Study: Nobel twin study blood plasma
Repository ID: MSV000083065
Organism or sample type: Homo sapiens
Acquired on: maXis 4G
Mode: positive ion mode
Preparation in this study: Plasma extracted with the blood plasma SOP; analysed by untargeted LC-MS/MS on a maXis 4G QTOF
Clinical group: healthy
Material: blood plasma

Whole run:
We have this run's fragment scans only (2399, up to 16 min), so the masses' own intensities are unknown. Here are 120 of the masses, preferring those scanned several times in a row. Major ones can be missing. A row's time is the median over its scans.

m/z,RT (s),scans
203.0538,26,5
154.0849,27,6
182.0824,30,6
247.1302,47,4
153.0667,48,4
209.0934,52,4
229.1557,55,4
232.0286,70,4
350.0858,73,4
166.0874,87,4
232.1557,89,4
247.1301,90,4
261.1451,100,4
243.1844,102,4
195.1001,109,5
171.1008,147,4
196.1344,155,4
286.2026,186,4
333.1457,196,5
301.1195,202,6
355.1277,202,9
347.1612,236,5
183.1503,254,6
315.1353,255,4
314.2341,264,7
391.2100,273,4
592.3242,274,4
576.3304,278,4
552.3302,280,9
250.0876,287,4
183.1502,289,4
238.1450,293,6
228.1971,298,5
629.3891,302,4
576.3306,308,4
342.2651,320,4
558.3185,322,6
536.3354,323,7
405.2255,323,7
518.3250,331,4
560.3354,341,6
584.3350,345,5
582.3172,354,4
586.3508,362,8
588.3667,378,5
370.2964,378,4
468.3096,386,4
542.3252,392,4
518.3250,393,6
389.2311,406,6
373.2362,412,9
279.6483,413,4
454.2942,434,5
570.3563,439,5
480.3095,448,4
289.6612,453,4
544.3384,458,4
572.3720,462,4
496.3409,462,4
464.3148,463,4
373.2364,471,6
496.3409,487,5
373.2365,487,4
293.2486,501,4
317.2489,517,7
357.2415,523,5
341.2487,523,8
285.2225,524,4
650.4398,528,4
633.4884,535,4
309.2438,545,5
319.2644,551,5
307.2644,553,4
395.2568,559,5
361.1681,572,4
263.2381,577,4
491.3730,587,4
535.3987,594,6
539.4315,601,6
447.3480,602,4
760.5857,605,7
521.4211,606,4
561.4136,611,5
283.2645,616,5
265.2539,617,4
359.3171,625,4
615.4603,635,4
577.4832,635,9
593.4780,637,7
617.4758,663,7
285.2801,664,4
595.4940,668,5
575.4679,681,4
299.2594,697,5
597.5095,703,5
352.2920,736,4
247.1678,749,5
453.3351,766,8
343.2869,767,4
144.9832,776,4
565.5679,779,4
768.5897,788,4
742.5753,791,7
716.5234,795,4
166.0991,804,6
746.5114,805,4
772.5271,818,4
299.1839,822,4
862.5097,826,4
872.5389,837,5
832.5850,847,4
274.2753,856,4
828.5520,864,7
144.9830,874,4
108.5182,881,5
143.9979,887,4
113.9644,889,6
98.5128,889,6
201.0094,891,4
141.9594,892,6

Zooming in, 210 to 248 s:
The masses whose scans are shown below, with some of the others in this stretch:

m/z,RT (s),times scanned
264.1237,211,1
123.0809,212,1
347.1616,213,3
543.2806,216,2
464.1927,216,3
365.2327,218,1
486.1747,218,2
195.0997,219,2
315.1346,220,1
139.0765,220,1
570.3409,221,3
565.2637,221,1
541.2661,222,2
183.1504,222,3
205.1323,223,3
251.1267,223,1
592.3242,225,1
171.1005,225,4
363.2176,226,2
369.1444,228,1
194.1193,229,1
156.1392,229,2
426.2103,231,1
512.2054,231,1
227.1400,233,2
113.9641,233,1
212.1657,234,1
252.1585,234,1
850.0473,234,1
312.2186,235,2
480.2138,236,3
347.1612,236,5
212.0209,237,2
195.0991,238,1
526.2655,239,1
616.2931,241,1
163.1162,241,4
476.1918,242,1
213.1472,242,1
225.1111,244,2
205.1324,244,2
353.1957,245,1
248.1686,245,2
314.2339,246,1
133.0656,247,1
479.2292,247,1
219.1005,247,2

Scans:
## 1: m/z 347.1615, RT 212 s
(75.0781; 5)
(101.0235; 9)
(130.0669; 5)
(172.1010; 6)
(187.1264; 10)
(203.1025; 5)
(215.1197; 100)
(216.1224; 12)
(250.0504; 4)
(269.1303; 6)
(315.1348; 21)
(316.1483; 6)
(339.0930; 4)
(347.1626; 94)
Best ion formula, uncertain: C18H23N2O5+. This scan alone may not settle the call. Estimated probability 0.80.
Fragment ions:
  347.1626 C18H23N2O5+ precursor
  315.1348 C17H19N2O4+
  269.1303 C16H17N2O2+
  215.1197 C13H15N2O+
  203.1025 C8H15N2O4+
  130.0669 C9H8N+
  101.0235 C4H5O3+

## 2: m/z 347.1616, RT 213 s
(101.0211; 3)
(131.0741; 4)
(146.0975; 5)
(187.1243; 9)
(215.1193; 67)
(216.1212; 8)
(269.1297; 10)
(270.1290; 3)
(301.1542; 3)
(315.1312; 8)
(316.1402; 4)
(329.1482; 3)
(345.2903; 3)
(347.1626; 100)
Ion C18H23N2O5+, likely [M+H]+ of C18H22N2O5; structure open. Estimated probability 0.86.
Fragment ions:
  347.1626 C18H23N2O5+ precursor
  301.1542 C17H21N2O3+
  269.1297 C16H17N2O2+
  215.1193 C13H15N2O+
  187.1243 C12H15N2+
  146.0975 C10H12N+

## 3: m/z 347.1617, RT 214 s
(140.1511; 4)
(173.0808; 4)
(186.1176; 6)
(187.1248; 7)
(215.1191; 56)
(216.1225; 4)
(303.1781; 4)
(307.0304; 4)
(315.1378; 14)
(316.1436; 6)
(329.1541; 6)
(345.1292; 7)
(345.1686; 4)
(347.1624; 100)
Best ion formula, uncertain: C18H23N2O5+. This scan alone may not settle the call. Estimated probability 0.80.
Fragment ions:
  347.1624 C18H23N2O5+ precursor
  315.1378 C17H19N2O4+
  215.1191 C13H15N2O+
  187.1248 C12H15N2+
  173.0808 C8H13O4+

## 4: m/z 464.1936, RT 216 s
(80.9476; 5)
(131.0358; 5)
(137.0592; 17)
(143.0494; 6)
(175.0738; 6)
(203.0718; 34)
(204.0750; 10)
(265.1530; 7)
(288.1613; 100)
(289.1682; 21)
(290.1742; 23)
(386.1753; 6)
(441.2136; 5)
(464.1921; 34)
Ion C23H30NO9+, likely [M+H]+ of C23H29NO9; structure open. Estimated probability 0.88.
Ranked candidates for C23H29NO9 [M+H]+:
  COc1cc(C=CC=CC(=O)N2CCCCC2)ccc1OC1OC(C(=O)O)C(O)C(O)C1O (in silico): 0.20
  other: 0.80
Fragment ions:
  464.1921 C23H30NO9+ precursor
  288.1613 C17H22NO3+
  203.0718 C12H11O3+
  143.0494 C10H7O+
  131.0358 C5H7O4+

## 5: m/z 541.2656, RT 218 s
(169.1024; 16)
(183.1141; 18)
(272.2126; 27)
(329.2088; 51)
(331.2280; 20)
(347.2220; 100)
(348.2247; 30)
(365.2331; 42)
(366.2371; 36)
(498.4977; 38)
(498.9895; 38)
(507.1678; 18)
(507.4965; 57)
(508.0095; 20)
Best ion formula, uncertain: C27H41O11+. This scan alone may not settle the call.

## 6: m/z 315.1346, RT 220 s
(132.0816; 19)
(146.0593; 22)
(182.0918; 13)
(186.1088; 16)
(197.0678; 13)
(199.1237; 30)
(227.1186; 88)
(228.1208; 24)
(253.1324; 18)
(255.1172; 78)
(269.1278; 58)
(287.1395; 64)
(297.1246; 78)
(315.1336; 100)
Ion C17H19N2O4+, likely [M+H]+ of C17H18N2O4; structure open.

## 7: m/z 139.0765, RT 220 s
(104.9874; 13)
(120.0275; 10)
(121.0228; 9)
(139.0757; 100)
Best ion formula, uncertain: C8H11O2+. This scan alone may not settle the call.

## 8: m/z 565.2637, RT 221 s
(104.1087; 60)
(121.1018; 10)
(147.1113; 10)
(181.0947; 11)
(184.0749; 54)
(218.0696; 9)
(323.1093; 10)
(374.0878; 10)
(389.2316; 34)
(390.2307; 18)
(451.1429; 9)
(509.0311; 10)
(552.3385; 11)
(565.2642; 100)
Precursor loses C6H8O6 to 389.2316. Small ions: 121.1018 C9H13+, 104.1087 C5H14NO+. Commonly read as 104.1087 (choline), though other structures fit.

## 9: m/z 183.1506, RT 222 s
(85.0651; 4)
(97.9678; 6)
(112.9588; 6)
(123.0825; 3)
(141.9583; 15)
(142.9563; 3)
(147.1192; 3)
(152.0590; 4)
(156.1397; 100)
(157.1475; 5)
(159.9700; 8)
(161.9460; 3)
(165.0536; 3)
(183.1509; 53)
Ion C10H19N2O+, likely [M+H]+ of C10H18N2O; structure open. This scan alone may not settle the call. Estimated probability 0.86.
Fragment ions:
  183.1509 C10H19N2O+ precursor
  156.1397 C9H18NO+

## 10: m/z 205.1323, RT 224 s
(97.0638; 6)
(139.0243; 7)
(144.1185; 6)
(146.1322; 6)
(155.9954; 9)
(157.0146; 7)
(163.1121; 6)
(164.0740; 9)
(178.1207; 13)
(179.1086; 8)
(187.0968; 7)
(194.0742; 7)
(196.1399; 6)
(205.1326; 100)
Best ion formula, uncertain: C10H18N2NaO+. This scan alone may not settle the call.

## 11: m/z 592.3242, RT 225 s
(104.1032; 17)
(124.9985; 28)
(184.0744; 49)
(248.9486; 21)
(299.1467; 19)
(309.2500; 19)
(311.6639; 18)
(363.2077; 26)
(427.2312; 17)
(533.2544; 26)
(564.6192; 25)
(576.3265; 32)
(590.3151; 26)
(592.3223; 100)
Precursor loses C3H9N to 533.2544.

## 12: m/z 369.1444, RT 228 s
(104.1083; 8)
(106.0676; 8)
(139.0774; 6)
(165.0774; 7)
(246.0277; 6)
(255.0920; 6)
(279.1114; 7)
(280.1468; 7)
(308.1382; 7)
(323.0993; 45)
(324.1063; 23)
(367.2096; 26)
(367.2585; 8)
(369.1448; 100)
The ion is C20H21N2O5+. This scan alone may not settle the call.

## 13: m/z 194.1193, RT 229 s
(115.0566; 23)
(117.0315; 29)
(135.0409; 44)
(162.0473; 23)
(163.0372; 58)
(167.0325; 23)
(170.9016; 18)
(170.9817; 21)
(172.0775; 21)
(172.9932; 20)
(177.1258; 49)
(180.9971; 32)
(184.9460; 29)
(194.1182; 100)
The ion is C11H16NO2+. This scan alone may not settle the call. Much of the strong signal is not assigned to this ion.

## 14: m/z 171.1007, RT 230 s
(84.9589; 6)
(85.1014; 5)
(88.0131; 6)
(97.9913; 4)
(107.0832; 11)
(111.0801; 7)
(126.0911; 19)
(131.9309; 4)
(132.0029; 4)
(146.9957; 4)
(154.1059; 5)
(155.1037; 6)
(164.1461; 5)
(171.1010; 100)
Best ion formula, uncertain: C9H15O3+. This scan alone may not settle the call.

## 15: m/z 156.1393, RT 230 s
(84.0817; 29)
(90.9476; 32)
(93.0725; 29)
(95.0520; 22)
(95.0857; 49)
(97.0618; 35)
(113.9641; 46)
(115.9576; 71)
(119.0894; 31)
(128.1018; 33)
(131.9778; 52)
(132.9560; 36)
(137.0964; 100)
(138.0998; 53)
Best ion formula, uncertain: C9H18NO+. This scan alone may not settle the call. Much of the strong signal is not assigned to this ion.

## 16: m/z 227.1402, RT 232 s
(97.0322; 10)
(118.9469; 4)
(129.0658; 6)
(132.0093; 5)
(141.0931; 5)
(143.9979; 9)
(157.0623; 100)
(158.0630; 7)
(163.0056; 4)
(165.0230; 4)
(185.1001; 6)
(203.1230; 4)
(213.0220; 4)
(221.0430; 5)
Best ion formula, uncertain: C11H19N2O3+. This scan alone may not settle the call. Estimated probability 0.84.
Ranked candidates for C11H18N2O3 [M+H]+:
  pentobarbital, CCCC(C)C1(CC)C(=O)NC(=O)NC1=O: 0.25
  Amobarbital, CCC1(CCC(C)C)C(=O)N=C(O)NC1=O: 0.14
  other: 0.61
Fragment ions:
  157.0623 C6H9N2O3+
  129.0658 C5H9N2O2+

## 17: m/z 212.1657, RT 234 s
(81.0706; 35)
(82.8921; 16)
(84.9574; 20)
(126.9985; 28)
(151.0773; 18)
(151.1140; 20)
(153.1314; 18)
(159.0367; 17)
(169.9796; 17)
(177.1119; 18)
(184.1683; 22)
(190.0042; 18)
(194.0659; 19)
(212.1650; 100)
Best ion formula, uncertain: C12H22NO2+. Much of the strong signal is not assigned to this ion.

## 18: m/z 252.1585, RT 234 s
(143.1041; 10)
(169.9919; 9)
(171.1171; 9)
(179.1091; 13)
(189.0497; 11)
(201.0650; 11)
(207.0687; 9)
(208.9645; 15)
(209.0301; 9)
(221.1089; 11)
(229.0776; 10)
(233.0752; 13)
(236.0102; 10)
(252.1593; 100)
Best ion formula, uncertain: C12H23NNaO3+. This ion alone may not settle the call.

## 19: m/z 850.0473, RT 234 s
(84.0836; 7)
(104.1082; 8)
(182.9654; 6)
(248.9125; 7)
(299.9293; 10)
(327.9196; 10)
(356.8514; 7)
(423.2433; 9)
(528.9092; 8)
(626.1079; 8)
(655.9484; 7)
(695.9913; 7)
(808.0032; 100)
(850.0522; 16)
Precursor loses C3H6 to 808.0032. Small ions: 104.1082 C5H14NO+.

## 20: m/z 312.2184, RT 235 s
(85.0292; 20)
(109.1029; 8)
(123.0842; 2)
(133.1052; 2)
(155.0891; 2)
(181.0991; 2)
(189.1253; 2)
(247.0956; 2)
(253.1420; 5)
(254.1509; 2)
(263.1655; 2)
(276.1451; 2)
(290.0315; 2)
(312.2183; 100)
Best ion formula, uncertain: C17H30NO4+. Estimated probability 0.90.
Fragment ions:
  312.2183 C17H30NO4+ precursor
  263.1655 C16H23O3+
  109.1029 C8H13+
  85.0292 C4H5O2+

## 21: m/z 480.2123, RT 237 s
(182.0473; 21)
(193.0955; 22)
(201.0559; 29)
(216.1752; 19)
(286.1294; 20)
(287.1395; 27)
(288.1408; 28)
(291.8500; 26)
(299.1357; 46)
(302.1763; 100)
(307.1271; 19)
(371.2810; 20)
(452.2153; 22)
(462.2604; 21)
Unknown.

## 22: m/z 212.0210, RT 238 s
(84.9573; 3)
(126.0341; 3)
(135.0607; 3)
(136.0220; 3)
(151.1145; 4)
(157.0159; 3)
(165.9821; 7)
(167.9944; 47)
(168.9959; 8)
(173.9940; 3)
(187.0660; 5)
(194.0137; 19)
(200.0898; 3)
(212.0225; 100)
Best ion formula, uncertain: C9H10NOS2+. Estimated probability 0.58.
Ranked candidates for C9H9NOS2 [M+H]+:
  2-(1,3-benzothiazol-2-ylsulfanyl)ethanol, OCCSc1nc2ccccc2s1: 0.43
  other: 0.57
Fragment ions:
  212.0225 C9H10NOS2+ precursor
  167.9944 C7H6NS2+
  157.0159 C7H9S2+
  136.0220 C7H6NS+

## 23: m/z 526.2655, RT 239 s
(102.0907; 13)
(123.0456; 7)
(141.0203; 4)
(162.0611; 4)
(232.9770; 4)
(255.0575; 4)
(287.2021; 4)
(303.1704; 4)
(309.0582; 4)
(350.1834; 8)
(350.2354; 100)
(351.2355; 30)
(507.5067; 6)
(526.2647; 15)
Best ion formula, uncertain: C26H40NO10+. This scan alone may not settle the call. Estimated probability 0.74.
Fragment ions:
  526.2647 C26H40NO10+ precursor
  351.2355 C24H31O2+
  350.2354 C20H32NO4+
  350.1834 C15H28NO8+
  287.2021 C19H27O2+
  123.0456 C7H7O2+

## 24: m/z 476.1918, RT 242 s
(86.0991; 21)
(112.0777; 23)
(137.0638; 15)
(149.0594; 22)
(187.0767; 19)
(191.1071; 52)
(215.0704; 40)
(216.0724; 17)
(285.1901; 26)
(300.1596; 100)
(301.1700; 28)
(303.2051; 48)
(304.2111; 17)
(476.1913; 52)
Best ion formula, uncertain: C24H30NO9+. This scan alone may not settle the call.

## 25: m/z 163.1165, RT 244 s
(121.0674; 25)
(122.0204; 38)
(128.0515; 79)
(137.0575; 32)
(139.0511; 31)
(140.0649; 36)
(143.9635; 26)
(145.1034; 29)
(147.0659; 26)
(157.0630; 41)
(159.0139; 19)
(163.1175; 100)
Best ion formula, uncertain: C8H19OS+. This scan alone may not settle the call. Much of the strong signal is not assigned to this ion.

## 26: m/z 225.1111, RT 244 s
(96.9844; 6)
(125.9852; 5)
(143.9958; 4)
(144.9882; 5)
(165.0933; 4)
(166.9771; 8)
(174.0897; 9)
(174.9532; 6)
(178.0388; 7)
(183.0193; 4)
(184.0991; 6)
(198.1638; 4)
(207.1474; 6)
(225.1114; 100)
Best ion formula, uncertain: C10H18NaO4+. This ion alone may not settle the call.

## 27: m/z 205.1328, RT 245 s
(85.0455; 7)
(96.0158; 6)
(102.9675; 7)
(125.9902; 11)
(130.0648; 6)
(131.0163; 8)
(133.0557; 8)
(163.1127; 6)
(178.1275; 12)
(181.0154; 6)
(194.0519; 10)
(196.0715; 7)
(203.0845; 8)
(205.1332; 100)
Best ion formula, uncertain: C10H18N2NaO+. This ion alone may not settle the call.

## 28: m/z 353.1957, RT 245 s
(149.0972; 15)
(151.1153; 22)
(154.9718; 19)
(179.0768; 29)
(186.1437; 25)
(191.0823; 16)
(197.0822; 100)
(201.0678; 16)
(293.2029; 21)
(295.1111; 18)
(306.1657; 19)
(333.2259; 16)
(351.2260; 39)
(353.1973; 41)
Best ion formula, uncertain: C19H29O6+. This scan alone may not settle the call. Much of the strong signal is not assigned to this ion.

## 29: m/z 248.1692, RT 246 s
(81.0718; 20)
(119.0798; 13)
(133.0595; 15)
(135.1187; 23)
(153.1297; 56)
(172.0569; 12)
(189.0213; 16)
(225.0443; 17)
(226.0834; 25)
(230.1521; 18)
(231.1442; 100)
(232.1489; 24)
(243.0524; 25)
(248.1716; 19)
Best ion formula, uncertain: C12H26NO2S+. This scan alone may not settle the call.

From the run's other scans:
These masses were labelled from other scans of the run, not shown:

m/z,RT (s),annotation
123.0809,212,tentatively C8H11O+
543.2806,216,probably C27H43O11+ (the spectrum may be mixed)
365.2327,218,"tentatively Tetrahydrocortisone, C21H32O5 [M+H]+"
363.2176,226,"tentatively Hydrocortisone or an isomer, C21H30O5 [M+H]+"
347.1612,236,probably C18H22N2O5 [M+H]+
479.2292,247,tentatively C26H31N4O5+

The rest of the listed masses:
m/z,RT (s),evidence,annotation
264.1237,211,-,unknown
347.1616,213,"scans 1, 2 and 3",probably C18H22N2O5 [M+H]+
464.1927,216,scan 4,probably C23H29NO9 [M+H]+
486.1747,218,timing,probably [M+Na]+ of the molecule that gives 464.1927 (C23H29NO9)
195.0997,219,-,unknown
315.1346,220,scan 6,probably C17H18N2O4 [M+H]+
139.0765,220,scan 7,tentatively C8H11O2+
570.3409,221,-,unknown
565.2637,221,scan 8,unknown
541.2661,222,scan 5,tentatively C27H41O11+
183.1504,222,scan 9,probably C10H18N2O [M+H]+
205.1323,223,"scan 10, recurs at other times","tentatively C10H18N2NaO+ (perhaps background, or a peak's tail)"
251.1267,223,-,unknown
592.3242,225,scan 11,unknown
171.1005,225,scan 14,tentatively C9H15O3+
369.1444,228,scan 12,probably C20H21N2O5+
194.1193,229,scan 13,probably C11H16NO2+ (the spectrum may be mixed)
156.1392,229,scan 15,tentatively C9H18NO+ (the spectrum may be mixed)
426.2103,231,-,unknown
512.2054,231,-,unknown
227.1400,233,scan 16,tentatively C11H19N2O3+
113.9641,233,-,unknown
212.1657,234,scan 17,tentatively C12H22NO2+ (the spectrum may be mixed)
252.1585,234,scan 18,tentatively C12H23NNaO3+
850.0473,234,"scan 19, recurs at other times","unknown (perhaps background, or a peak's tail)"
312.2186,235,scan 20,tentatively C17H30NO4+
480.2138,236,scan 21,unknown
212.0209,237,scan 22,tentatively C9H10NOS2+
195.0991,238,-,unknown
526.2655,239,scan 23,tentatively C26H40NO10+
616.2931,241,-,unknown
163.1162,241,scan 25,tentatively C8H19OS+ (the spectrum may be mixed)
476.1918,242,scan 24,tentatively C24H30NO9+
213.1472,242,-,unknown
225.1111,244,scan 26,tentatively C10H18NaO4+
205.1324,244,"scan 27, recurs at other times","tentatively C10H18N2NaO+ (perhaps background, or a peak's tail)"
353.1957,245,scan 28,tentatively C19H29O6+ (the spectrum may be mixed)
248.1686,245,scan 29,tentatively C12H26NO2S+
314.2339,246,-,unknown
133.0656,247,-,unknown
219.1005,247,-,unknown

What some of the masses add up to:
- At 216 s, 2 masses probably come from one molecule, C23H29NO9: 464.1927 [M+H]+ and 486.1747 [M+Na]+.